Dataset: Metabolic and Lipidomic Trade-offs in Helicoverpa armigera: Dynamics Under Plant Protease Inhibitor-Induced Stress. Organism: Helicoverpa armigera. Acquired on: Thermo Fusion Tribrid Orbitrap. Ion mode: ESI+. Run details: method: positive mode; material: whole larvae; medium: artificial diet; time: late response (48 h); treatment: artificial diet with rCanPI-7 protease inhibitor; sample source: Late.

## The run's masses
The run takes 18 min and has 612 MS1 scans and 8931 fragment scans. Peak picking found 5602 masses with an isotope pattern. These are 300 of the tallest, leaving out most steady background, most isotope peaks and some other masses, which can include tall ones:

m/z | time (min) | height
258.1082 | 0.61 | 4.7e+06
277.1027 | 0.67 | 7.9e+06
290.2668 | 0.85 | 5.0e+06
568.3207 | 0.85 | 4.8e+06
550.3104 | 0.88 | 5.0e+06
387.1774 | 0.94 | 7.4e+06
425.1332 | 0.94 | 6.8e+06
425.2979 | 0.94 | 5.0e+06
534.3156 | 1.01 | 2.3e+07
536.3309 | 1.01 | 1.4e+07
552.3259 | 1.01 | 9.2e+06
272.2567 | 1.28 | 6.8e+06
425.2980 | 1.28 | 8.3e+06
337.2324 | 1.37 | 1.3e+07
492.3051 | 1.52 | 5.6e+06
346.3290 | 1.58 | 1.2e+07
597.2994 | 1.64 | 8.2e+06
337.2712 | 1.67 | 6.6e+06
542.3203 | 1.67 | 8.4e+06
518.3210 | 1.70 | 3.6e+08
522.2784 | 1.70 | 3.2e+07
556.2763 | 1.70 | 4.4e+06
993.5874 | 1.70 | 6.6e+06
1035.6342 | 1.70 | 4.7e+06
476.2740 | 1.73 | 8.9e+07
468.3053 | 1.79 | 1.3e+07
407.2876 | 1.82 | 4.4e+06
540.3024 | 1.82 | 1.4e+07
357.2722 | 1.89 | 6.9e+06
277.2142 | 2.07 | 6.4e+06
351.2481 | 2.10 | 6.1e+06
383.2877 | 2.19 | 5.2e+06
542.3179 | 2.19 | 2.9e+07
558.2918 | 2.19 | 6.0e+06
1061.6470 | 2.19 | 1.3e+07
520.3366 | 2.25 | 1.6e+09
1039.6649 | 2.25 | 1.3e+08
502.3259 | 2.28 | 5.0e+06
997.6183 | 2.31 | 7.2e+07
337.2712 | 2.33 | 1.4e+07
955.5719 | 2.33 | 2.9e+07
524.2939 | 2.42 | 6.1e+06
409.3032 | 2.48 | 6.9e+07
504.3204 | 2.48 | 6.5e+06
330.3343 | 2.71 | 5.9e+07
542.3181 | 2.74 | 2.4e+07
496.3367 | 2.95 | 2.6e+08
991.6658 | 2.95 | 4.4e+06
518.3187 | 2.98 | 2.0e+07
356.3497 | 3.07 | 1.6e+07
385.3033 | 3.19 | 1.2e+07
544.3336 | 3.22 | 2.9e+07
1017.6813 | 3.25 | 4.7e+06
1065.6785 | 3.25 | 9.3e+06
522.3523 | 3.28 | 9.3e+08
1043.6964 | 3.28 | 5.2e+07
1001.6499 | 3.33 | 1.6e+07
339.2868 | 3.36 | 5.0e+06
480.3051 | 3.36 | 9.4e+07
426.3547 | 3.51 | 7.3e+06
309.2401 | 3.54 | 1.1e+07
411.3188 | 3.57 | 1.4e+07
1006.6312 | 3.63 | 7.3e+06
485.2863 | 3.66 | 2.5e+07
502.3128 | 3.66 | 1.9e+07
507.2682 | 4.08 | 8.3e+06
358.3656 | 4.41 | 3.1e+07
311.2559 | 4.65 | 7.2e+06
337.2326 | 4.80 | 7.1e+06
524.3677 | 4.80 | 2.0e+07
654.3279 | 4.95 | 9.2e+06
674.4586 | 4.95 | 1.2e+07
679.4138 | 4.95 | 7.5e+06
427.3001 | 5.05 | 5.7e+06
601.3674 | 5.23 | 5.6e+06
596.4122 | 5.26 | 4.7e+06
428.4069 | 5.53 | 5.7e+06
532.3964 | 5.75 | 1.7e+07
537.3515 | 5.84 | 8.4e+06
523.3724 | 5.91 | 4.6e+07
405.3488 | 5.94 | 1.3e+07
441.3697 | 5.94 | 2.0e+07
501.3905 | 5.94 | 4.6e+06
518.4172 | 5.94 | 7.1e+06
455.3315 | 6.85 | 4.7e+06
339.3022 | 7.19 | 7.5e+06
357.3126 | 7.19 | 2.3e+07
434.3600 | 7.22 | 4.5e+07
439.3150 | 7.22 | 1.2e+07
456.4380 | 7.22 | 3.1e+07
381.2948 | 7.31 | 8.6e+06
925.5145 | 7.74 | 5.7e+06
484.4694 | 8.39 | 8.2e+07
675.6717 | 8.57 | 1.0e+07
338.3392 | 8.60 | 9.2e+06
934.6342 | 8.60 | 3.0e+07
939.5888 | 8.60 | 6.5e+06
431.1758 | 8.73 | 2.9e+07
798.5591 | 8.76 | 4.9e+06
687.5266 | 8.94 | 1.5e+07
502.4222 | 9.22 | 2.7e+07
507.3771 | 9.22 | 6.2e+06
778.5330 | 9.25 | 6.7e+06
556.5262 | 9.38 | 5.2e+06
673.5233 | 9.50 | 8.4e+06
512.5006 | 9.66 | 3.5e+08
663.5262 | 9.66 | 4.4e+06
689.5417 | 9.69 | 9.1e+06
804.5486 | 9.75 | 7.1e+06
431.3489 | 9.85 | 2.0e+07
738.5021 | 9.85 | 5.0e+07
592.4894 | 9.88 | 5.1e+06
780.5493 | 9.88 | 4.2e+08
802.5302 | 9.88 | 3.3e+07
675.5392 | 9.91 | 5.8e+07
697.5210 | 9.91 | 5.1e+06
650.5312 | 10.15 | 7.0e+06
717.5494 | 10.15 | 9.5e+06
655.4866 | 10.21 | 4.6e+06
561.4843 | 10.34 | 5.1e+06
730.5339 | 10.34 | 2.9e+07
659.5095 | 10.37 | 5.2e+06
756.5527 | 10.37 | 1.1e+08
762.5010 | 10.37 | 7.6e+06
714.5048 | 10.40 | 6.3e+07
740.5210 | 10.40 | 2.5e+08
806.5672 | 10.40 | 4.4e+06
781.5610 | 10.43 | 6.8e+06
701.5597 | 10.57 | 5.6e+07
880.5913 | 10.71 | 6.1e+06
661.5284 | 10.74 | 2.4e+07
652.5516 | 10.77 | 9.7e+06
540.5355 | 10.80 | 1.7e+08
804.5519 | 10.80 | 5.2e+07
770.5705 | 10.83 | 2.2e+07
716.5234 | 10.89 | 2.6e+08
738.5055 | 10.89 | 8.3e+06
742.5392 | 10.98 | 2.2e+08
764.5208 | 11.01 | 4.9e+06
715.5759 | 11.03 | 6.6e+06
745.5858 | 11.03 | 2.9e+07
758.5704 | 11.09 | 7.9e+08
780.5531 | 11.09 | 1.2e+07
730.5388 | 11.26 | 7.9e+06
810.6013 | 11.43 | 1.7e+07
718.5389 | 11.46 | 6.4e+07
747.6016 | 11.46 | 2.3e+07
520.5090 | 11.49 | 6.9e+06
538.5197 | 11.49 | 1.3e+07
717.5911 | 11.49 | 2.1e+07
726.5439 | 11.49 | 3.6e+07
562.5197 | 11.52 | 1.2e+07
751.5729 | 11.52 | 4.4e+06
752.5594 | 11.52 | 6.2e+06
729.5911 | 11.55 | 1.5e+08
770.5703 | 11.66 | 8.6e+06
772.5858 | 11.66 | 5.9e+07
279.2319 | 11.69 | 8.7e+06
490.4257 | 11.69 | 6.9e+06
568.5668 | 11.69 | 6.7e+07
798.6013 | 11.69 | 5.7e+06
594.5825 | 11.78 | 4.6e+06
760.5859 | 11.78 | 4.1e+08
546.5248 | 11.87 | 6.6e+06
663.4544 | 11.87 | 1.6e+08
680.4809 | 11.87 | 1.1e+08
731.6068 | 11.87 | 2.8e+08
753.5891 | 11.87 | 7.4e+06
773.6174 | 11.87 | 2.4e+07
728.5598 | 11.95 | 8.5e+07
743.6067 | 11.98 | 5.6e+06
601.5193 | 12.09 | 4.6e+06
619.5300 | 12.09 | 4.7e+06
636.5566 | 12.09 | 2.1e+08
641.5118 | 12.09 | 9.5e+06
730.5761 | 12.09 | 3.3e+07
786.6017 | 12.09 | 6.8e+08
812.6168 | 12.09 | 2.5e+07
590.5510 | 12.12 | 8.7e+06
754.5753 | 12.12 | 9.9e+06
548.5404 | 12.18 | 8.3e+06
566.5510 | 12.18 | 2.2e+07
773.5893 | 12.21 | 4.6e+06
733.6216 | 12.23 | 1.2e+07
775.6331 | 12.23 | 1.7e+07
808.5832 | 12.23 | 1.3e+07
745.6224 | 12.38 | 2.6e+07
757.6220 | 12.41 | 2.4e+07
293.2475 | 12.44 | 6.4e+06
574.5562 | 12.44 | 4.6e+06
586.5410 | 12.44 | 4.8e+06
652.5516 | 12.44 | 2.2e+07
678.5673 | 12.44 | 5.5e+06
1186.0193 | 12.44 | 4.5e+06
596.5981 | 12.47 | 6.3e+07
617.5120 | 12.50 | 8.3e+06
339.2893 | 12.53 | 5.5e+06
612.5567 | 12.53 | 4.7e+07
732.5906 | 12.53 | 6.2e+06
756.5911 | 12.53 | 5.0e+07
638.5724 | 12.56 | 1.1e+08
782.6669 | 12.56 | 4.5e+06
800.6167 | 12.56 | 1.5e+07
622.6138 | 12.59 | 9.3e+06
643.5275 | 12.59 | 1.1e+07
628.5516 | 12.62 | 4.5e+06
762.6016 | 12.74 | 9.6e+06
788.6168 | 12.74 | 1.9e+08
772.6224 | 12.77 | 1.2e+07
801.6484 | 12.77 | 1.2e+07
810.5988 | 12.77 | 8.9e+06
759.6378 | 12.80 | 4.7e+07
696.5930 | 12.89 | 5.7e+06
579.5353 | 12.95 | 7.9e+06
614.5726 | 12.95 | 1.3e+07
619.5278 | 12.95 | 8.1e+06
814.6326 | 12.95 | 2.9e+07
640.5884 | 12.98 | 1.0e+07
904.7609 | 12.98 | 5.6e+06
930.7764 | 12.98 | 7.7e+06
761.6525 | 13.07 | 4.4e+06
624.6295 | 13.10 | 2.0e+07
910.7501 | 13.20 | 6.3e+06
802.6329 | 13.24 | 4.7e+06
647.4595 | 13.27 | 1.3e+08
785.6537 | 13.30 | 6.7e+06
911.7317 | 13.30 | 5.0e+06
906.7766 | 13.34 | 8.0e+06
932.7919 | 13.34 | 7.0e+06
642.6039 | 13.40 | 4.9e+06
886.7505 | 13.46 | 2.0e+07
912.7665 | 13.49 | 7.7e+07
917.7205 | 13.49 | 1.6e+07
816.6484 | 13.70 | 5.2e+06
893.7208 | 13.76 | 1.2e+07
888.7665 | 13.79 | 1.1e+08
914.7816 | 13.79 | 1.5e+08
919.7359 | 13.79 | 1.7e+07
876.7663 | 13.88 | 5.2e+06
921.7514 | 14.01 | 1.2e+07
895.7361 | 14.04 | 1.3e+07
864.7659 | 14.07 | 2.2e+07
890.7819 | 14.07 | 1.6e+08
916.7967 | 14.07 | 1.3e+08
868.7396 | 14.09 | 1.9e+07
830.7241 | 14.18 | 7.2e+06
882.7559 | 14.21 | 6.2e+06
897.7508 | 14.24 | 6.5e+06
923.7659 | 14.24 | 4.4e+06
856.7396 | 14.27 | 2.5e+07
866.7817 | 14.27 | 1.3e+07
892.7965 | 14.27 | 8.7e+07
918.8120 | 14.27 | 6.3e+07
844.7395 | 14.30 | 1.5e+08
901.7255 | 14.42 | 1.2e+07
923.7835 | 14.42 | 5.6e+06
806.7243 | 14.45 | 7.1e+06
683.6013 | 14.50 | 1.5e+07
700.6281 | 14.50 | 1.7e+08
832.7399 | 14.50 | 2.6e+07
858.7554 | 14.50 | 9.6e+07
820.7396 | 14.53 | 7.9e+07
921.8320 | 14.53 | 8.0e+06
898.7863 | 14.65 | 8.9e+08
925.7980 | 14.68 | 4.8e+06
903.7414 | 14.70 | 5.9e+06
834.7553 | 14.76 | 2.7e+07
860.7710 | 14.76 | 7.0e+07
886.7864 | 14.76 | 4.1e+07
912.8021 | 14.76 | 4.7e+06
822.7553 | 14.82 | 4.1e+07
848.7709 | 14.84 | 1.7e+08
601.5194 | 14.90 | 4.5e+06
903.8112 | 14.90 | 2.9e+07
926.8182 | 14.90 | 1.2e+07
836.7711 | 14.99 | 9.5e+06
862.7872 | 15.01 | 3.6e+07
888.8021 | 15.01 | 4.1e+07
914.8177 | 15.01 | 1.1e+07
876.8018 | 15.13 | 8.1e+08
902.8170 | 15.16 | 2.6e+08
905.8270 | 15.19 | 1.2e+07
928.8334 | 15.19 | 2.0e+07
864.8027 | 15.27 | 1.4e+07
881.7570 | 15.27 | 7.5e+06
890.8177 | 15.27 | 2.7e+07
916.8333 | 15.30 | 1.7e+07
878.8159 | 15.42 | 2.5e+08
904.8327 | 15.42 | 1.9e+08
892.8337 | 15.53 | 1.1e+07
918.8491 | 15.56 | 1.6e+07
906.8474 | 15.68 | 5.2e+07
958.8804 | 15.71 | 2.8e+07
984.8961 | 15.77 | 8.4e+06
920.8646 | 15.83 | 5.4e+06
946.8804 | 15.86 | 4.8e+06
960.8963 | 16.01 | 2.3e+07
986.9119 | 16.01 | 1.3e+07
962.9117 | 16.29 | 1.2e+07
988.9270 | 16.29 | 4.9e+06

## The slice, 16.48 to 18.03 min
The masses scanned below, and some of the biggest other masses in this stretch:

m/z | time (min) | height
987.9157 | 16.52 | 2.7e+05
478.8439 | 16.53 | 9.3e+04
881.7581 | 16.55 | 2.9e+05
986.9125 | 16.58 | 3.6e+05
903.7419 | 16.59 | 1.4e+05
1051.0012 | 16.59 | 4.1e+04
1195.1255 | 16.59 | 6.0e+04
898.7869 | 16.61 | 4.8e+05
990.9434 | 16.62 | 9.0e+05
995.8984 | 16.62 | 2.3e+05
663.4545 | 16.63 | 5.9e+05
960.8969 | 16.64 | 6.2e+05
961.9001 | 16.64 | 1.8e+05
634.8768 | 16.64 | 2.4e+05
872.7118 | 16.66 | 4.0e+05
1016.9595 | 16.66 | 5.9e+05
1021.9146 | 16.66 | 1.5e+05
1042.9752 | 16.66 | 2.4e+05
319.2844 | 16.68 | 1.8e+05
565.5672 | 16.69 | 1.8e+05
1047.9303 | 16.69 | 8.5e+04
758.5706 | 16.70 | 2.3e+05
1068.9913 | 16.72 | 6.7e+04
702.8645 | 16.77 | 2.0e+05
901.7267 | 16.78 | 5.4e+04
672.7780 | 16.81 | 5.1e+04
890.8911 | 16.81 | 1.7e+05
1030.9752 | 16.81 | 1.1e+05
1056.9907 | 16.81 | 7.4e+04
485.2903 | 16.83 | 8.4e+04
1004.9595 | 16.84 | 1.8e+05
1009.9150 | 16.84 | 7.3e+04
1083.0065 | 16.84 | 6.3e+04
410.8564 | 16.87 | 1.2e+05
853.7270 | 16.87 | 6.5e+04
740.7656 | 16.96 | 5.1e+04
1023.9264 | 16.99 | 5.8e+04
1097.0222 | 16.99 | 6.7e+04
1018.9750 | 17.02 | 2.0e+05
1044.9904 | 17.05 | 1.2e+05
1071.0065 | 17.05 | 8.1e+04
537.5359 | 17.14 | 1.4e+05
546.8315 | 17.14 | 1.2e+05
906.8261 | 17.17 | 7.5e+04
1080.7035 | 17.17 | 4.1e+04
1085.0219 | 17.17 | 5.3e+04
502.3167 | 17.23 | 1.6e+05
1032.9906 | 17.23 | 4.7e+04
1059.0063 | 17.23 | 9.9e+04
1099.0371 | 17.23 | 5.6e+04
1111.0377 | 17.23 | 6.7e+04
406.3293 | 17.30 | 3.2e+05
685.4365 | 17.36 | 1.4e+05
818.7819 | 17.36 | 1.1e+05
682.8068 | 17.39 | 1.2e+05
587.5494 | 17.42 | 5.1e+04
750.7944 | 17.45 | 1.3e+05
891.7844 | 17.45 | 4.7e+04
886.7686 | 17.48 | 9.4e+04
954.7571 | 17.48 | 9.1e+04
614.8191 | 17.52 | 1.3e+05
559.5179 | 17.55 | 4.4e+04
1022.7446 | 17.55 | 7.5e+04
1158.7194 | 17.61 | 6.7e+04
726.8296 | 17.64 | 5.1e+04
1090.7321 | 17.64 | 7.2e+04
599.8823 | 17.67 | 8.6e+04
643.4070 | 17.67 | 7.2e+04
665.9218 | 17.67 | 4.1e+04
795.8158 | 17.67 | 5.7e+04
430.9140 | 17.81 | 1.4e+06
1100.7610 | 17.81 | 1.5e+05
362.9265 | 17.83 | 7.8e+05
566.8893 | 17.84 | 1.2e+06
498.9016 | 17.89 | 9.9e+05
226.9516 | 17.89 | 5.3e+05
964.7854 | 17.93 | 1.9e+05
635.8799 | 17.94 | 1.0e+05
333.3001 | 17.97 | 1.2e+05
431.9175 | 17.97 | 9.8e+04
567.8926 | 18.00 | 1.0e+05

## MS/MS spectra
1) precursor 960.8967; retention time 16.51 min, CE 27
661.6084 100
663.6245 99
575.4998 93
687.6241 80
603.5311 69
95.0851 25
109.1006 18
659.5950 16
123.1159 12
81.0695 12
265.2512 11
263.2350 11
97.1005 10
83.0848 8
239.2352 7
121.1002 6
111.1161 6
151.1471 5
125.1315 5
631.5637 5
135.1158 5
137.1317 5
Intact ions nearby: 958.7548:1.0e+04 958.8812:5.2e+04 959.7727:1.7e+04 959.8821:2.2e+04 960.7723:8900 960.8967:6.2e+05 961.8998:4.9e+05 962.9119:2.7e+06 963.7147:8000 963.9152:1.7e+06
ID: Level 3: TG 58:2 | C61H114O6 | [M+NH4]+. Sum composition; the individual chains are not resolved.
Annotated peaks: 81.0695 = C6H9+ | 83.0848 = C6H11+ | 95.0851 = C7H11+ | 97.1005 = C7H13+ | 109.1006 = C8H13+ | 111.1161 = C8H15+ | 121.1002 = C9H13+ | 123.1159 = C9H15+ | 125.1315 = C9H17+ | 135.1158 = C10H15+ | 137.1317 = C10H17+ | 151.1471 = C11H19+ | 239.2352 = C16H31O+ | 263.2350 = C18H31O+ | 265.2512 = C18H33O+ | 575.4998 = C37H67O4+ | 603.5311 = C39H71O4+ | 631.5637 = C41H75O4+ | 659.5950 = C43H79O4+ | 661.6084 = C43H81O4+ | 663.6245 = C43H83O4+ | 687.6241 = C45H83O4+

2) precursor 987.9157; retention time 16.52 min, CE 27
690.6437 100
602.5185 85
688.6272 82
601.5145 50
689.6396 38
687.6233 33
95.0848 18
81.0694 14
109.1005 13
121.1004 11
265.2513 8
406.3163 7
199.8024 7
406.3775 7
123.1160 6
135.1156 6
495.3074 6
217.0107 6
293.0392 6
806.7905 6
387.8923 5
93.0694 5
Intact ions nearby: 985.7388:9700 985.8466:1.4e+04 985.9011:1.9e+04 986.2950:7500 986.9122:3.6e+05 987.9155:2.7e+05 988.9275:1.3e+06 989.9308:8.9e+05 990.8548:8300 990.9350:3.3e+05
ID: Best ion formula, uncertain: C63H120NO6+.

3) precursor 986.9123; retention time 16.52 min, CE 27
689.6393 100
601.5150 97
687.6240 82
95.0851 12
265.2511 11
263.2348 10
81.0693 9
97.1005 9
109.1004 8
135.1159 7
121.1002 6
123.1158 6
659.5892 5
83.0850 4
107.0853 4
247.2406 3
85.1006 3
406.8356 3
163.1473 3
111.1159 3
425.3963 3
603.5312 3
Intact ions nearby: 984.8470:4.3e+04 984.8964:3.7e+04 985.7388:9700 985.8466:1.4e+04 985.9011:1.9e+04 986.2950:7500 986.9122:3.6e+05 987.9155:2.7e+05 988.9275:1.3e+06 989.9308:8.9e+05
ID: [M+NH4]+ of TG 60:3, C63H116O6 (rule-based lipid annotation).
Annotated peaks: 81.0693 = C6H9+ | 95.0851 = C7H11+ | 97.1005 = C7H13+ | 109.1004 = C8H13+ | 121.1002 = C9H13+ | 123.1158 = C9H15+ | 135.1159 = C10H15+ | 263.2348 = C18H31O+ | 265.2511 = C18H33O+ | 601.5150 = C39H69O4+ | 659.5892 = C43H79O4+ | 687.6240 = C45H83O4+ | 689.6393 = C45H85O4+

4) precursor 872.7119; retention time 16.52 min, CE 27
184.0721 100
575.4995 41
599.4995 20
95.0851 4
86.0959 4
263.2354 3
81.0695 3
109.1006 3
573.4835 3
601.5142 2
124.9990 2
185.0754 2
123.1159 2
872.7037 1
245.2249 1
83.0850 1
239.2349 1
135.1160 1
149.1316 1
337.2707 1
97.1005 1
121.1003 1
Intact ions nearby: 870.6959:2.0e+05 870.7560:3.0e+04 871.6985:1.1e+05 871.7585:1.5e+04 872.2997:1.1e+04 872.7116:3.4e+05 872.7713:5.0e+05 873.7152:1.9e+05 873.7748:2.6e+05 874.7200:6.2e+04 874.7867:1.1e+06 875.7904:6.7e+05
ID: Likely formula C50H98NO8P ([M+H]+, ion C50H99NO8P+). Likely class: Glycerophospholipids.
Annotated peaks: 95.0851 = C7H11+ | 184.0721 = C5H15NO4P+ | 575.4995 = C37H67O4+ | 872.7037 = precursor

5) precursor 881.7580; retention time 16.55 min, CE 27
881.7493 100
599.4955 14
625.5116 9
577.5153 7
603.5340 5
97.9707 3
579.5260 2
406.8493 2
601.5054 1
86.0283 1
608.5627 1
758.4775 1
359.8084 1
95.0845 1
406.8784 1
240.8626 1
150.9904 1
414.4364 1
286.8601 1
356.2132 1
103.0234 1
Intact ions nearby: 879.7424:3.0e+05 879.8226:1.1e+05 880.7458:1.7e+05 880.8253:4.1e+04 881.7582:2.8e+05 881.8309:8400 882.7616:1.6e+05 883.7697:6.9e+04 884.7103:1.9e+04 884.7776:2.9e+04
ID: Likely formula C55H102O6 ([M+Na]+, ion C55H102NaO6+). Likely class: Glycerolipids.
Annotated peaks: 95.0845 = C7H11+ | 625.5116 = C39H70NaO4+ | 881.7493 = precursor

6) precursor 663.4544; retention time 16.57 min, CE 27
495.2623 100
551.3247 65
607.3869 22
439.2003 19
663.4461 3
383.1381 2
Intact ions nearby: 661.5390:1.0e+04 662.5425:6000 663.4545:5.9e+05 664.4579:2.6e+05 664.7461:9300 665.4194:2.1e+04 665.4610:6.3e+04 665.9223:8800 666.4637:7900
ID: C42H63O4P, seen as [M+H]+. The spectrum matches Tris(2,4-di-tert-butylphenyl)phosphate, CC(C)(C)c1ccc(OP(=O)(Oc2ccc(C(C)(C)C)cc2C(C)(C)C)Oc2ccc(C(C)(C)C)cc2C(C)(C)C)c(C(C)(C)C)c1 (MSI level 2). (Organic phosphoric acids and derivatives).
Annotated peaks: 383.1381 = C22H24O4P+ | 439.2003 = C26H32O4P+ | 495.2623 = C30H40O4P+ | 551.3247 = C34H48O4P+ | 607.3869 = C38H56O4P+ (C4H8 lost) | 663.4461 = precursor

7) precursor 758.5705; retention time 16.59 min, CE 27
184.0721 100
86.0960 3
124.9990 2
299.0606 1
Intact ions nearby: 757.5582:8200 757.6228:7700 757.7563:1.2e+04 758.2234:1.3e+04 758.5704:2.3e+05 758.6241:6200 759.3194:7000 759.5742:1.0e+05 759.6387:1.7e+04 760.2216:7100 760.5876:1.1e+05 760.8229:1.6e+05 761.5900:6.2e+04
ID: [M+H]+ of PC 34:2, C42H80NO8P.
Annotated peaks: 184.0721 = C5H15NO4P+

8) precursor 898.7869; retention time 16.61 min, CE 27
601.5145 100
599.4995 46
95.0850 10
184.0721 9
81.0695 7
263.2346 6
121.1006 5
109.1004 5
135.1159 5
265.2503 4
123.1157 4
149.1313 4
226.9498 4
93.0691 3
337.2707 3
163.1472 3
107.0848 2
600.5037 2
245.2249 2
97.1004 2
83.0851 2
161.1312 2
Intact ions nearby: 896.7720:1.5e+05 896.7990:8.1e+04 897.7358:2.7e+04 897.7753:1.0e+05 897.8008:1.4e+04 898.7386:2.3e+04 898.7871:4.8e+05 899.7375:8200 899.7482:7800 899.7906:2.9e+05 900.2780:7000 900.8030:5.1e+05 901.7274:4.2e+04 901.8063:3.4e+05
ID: Likely formula C57H100O6 ([M+NH4]+, ion C57H104NO6+). Likely class: Glycerolipids.
Annotated peaks: 81.0695 = C6H9+ | 95.0850 = C7H11+ | 109.1004 = C8H13+ | 121.1006 = C9H13+ | 123.1157 = C9H15+ | 135.1159 = C10H15+ | 149.1313 = C11H17+ | 263.2346 = C18H31O+ | 265.2503 = C18H33O+ | 599.4995 = C39H67O4+ | 601.5145 = C39H69O4+

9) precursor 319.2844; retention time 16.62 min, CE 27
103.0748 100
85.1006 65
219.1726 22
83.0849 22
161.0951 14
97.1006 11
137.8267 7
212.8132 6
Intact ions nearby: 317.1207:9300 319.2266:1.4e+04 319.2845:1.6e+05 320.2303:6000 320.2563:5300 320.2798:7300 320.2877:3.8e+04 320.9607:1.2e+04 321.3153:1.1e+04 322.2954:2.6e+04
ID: Likely formula C18H38O4 ([M+H]+, ion C18H39O4+). Likely class: Organooxygen compounds.
Structure candidates for C18H38O4 [M+H]+, most likely first: 1-[2-[2-(2-methoxyethoxy)ethoxy]ethoxy]undecane, CCCCCCCCCCCOCCOCCOCCOC (11%) | something else (89%)
Annotated peaks: 83.0849 = C6H11+ | 85.1006 = C6H13+ | 97.1006 = C7H13+ | 103.0748 = C5H11O2+

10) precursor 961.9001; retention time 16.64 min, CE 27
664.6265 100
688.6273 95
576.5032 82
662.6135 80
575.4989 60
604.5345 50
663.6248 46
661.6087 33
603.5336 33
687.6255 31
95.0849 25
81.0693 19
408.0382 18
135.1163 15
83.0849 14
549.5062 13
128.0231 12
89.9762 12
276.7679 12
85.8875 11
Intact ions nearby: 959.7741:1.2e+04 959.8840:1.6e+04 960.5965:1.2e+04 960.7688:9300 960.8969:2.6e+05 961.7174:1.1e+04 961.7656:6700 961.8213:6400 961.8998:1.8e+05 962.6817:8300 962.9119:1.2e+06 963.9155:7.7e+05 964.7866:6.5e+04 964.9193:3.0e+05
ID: The ion is C61H118NO6+. Likely class: Glycerolipids. What was isolated is the M+1 isotope of that ion.

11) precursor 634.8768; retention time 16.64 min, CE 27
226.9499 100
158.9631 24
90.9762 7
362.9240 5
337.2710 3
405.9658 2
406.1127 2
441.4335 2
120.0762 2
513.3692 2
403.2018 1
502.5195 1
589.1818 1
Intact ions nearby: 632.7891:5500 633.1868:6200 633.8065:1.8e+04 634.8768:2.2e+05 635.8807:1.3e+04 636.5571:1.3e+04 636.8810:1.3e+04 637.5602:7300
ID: Reads as salt cluster ion.

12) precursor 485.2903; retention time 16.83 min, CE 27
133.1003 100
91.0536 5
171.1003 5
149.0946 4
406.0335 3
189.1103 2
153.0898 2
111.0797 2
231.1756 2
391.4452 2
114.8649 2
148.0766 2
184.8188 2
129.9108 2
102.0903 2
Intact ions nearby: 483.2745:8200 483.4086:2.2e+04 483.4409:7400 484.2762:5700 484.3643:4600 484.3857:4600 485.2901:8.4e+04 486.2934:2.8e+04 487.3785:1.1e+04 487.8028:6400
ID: Likely CCCc1ccc(C2OC(C(O)CO)C3OC(c4ccc(CCC)cc4)OC(CCC)C3O2)cc1 (C29H40O6, [M+H]+). Likely class: Benzene and substituted derivatives.
Structure candidates for C29H40O6 [M+H]+, most likely first: CCCc1ccc(C2OC(C(O)CO)C3OC(c4ccc(CCC)cc4)OC(CCC)C3O2)cc1 (72%) | something else (28%)
Annotated peaks: 91.0536 = C7H7+ benzyl/tropylium | 133.1003 = C10H13+ | 149.0946 = C10H13O+ | 171.1003 = C9H15O3+

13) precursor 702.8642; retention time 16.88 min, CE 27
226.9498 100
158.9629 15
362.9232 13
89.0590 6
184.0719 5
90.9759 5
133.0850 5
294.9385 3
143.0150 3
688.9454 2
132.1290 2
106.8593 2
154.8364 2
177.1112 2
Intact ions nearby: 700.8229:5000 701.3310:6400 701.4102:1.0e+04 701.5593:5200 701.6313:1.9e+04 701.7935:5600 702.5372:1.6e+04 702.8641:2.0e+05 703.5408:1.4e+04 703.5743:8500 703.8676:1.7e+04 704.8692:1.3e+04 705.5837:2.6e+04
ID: Reads as salt cluster ion. This scan alone may not settle the call.

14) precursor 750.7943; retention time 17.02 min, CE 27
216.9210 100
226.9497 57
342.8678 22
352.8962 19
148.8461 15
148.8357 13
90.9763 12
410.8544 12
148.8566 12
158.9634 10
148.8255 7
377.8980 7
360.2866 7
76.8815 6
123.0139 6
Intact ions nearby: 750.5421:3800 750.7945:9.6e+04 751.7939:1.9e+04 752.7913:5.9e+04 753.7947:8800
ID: Reads as salt cluster ion (C9H9O18Cl2Na12+).

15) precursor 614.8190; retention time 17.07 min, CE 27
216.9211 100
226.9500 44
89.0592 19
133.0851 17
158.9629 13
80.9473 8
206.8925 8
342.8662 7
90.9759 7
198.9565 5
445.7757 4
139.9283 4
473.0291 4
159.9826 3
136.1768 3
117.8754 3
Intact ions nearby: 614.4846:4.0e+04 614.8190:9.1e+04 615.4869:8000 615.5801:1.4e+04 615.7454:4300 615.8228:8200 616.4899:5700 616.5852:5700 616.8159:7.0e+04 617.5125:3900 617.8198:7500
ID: Reads as inorganic or metal-containing ion.

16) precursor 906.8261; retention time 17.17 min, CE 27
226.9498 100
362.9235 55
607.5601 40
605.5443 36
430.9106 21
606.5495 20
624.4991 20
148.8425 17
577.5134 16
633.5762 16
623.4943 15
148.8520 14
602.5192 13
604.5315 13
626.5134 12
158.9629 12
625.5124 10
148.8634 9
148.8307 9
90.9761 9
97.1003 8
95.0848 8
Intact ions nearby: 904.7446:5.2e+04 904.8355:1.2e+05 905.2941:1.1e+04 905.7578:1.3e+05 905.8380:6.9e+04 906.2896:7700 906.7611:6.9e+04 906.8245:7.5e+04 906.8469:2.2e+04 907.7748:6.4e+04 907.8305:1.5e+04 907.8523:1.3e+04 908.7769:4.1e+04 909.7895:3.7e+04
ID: Reads as salt cluster ion. The spectrum may be mixed.

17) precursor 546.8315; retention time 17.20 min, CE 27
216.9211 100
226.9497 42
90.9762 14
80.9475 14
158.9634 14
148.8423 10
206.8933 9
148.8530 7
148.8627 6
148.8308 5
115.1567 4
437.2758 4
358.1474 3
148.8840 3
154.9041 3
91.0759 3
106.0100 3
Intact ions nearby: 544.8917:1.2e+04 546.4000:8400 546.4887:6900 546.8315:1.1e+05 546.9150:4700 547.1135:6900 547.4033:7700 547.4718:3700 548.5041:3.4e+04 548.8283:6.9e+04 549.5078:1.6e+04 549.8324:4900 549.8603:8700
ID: Reads as inorganic or metal-containing ion.

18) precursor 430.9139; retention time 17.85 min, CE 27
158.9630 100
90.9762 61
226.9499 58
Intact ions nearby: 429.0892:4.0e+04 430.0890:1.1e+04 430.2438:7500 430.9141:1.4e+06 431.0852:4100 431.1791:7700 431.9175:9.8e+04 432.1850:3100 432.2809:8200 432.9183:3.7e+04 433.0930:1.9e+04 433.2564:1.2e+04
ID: Reads as salt cluster ion.

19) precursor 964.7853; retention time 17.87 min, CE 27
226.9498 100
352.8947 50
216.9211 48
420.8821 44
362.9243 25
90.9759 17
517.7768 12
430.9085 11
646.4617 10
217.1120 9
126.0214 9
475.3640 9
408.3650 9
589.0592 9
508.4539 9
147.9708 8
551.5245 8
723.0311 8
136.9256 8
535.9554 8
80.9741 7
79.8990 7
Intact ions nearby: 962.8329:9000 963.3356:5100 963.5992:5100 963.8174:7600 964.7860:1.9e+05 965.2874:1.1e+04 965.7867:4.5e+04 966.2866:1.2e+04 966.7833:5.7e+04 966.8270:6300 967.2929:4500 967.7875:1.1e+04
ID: Reads as salt cluster ion (C13H13O26ClNa15+). This scan alone may not settle the call.

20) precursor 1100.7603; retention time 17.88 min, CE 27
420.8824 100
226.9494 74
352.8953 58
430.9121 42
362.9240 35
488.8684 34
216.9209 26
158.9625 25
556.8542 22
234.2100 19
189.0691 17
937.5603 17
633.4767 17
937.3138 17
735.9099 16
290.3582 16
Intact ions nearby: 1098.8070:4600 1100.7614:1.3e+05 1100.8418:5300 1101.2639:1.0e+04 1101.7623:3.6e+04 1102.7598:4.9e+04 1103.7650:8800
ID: Reads as salt cluster ion (C14H16N2O32Na13K2+).

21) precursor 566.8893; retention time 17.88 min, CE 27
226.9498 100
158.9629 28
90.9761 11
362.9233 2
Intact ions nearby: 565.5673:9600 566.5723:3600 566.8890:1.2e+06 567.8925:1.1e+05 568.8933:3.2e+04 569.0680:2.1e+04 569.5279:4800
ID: Reads as salt cluster ion.

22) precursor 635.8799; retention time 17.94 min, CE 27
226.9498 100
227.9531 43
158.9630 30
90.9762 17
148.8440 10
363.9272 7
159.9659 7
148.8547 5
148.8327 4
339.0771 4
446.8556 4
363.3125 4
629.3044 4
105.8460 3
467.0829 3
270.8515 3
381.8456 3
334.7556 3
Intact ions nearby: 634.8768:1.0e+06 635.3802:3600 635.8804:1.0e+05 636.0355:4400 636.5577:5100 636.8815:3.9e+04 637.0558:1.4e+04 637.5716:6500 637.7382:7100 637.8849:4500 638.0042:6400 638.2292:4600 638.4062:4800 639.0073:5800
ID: Reads as inorganic or metal-containing ion.

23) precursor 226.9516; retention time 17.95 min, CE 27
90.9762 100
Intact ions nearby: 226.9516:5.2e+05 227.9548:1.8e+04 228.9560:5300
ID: Reads as salt cluster ion. This scan alone may not settle the call.

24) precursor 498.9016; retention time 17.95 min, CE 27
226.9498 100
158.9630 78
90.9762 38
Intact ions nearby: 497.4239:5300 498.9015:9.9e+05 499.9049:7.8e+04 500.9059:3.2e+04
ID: Reads as salt cluster ion.

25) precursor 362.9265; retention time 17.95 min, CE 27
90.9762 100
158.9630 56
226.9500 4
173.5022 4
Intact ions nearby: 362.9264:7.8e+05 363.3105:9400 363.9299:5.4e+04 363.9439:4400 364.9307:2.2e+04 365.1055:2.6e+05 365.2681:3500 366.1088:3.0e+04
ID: Reads as salt cluster ion.

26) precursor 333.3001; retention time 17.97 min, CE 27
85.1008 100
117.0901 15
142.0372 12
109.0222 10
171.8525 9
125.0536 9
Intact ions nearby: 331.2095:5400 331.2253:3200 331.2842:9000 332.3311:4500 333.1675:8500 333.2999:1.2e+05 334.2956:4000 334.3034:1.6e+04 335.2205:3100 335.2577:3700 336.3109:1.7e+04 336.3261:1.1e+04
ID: Best ion formula, uncertain: C19H41O4+. This scan alone may not settle the call.
Structure candidates for C19H40O4 [M+H]+, most likely first: 2-[2-(2-decoxypropoxy)propoxy]propan-1-ol, CCCCCCCCCCOC(C)COC(C)COC(C)CO (7%) | 2-[2-[2-(2-propylheptoxy)propoxy]propoxy]propan-1-ol, CCCCCC(CCC)COC(C)COC(C)COC(C)CO (3%) | 1-[2-[2-(2-butoxypropoxy)propoxy]propoxy]hexane, CCCCCCOCC(C)OCC(C)OCC(C)OCCCC (3%) | something else (87%)
Annotated peaks: 85.1008 = C6H13+ | 117.0901 = C6H13O2+

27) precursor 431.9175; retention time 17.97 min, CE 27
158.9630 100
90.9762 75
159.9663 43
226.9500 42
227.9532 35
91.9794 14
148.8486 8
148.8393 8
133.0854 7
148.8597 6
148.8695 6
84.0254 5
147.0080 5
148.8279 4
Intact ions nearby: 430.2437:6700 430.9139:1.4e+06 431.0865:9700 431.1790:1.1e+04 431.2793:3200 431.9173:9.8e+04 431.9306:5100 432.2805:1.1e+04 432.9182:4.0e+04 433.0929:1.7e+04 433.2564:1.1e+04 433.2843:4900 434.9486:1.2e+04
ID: Reads as inorganic or metal-containing ion.

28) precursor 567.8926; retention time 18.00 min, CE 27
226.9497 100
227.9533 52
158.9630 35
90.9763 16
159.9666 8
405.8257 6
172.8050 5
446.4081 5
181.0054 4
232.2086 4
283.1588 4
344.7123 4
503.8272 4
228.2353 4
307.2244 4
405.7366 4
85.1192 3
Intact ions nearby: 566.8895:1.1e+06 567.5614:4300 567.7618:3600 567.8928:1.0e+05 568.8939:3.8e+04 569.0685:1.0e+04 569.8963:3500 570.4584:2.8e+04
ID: Reads as inorganic or metal-containing ion.

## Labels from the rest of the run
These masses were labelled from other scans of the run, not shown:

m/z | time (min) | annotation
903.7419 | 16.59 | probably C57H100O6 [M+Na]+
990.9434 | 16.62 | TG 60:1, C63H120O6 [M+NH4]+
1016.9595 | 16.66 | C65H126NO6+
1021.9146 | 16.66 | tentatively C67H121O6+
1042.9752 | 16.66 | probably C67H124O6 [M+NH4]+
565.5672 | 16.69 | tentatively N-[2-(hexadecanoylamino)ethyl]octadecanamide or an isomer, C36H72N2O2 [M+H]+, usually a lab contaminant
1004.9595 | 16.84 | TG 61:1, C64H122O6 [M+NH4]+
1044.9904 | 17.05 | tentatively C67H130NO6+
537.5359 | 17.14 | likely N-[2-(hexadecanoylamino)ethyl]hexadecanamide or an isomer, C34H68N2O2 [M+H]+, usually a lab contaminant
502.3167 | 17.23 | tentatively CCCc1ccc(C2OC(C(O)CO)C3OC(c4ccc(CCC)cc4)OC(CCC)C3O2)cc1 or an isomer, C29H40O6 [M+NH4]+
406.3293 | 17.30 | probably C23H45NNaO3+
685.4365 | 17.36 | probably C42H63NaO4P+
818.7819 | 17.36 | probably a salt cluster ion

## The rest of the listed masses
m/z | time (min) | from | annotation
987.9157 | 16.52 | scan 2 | perhaps an isotope peak of C63H120NO6+
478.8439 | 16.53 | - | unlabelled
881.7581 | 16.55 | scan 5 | probably C55H102O6 [M+Na]+
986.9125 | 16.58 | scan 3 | TG 60:3, C63H116O6 [M+NH4]+
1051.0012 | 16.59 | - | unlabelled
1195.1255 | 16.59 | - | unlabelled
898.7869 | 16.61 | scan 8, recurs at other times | probably C57H100O6 [M+NH4]+ (perhaps background, or a peak's tail)
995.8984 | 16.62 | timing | probably [M+Na]+ of the molecule that gives 990.9434 (TG 60:1)
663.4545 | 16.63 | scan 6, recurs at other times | putatively Tris(2,4-di-tert-butylphenyl)phosphate, C42H63O4P [M+H]+, usually a lab contaminant (perhaps background, or a peak's tail)
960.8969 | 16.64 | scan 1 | TG 58:2, C61H114O6 [M+NH4]+
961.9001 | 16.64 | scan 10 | perhaps an isotope peak of C61H118NO6+
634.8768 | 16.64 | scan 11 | probably a salt cluster ion
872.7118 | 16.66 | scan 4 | probably C50H98NO8P [M+H]+
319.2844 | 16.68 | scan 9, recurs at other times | probably C18H38O4 [M+H]+ (perhaps background, or a peak's tail)
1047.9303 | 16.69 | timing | probably [M+Na]+ of the molecule that gives 1042.9752 (C67H124O6)
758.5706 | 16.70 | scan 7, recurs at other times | PC 34:2, C42H80NO8P [M+H]+ (perhaps background, or a peak's tail)
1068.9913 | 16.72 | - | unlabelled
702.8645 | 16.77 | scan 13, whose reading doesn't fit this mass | unlabelled
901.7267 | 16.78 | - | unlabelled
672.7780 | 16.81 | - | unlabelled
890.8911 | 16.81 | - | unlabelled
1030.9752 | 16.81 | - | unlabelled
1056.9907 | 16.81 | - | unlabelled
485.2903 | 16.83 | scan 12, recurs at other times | likely CCCc1ccc(C2OC(C(O)CO)C3OC(c4ccc(CCC)cc4)OC(CCC)C3O2)cc1, C29H40O6 [M+H]+ (perhaps background, or a peak's tail)
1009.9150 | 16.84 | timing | probably [M+Na]+ of the molecule that gives 1004.9595 (TG 61:1)
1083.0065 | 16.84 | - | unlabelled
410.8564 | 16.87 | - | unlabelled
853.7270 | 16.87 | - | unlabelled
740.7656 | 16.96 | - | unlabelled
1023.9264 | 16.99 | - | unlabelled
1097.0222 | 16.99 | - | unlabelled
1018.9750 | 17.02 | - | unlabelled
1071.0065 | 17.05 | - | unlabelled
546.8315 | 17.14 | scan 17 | probably an inorganic or metal-containing ion
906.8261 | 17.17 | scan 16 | probably a salt cluster ion
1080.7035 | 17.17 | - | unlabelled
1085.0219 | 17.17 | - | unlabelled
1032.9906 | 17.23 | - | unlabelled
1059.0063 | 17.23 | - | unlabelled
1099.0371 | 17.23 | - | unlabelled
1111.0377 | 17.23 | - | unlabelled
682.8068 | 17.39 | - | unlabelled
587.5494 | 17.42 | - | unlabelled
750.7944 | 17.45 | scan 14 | probably a salt cluster ion
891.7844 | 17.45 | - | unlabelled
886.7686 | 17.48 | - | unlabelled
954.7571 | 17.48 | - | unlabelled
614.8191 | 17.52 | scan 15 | probably an inorganic or metal-containing ion
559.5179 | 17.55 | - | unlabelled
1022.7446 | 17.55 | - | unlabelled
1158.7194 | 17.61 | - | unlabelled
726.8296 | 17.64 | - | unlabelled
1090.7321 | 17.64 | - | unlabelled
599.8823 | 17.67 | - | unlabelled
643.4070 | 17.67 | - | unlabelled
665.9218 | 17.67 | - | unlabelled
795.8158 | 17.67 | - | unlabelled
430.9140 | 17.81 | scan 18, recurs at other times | probably a salt cluster ion (perhaps background, or a peak's tail)
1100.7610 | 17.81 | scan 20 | probably a salt cluster ion
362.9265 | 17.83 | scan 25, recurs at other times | probably a salt cluster ion (perhaps background, or a peak's tail)
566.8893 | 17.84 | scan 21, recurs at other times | probably a salt cluster ion (perhaps background, or a peak's tail)
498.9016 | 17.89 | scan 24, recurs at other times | probably a salt cluster ion (perhaps background, or a peak's tail)
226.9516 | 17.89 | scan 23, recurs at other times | probably a salt cluster ion (perhaps background, or a peak's tail)
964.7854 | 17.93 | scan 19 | probably a salt cluster ion
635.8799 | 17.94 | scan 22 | probably an inorganic or metal-containing ion
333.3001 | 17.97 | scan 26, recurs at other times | tentatively C19H41O4+ (perhaps background, or a peak's tail)
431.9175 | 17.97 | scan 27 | probably an inorganic or metal-containing ion
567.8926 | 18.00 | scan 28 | probably an inorganic or metal-containing ion

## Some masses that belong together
- At 16.62 min, 2 masses probably come from one molecule, TG 60:1 (C63H120O6): 990.9434 [M+NH4]+ and 995.8984 [M+Na]+.
- At 16.66 min, 2 masses probably come from one molecule, C67H124O6: 1042.9752 [M+NH4]+ and 1047.9303 [M+Na]+.
- At 16.84 min, 2 masses probably come from one molecule, TG 61:1 (C64H122O6): 1004.9595 [M+NH4]+ and 1009.9150 [M+Na]+.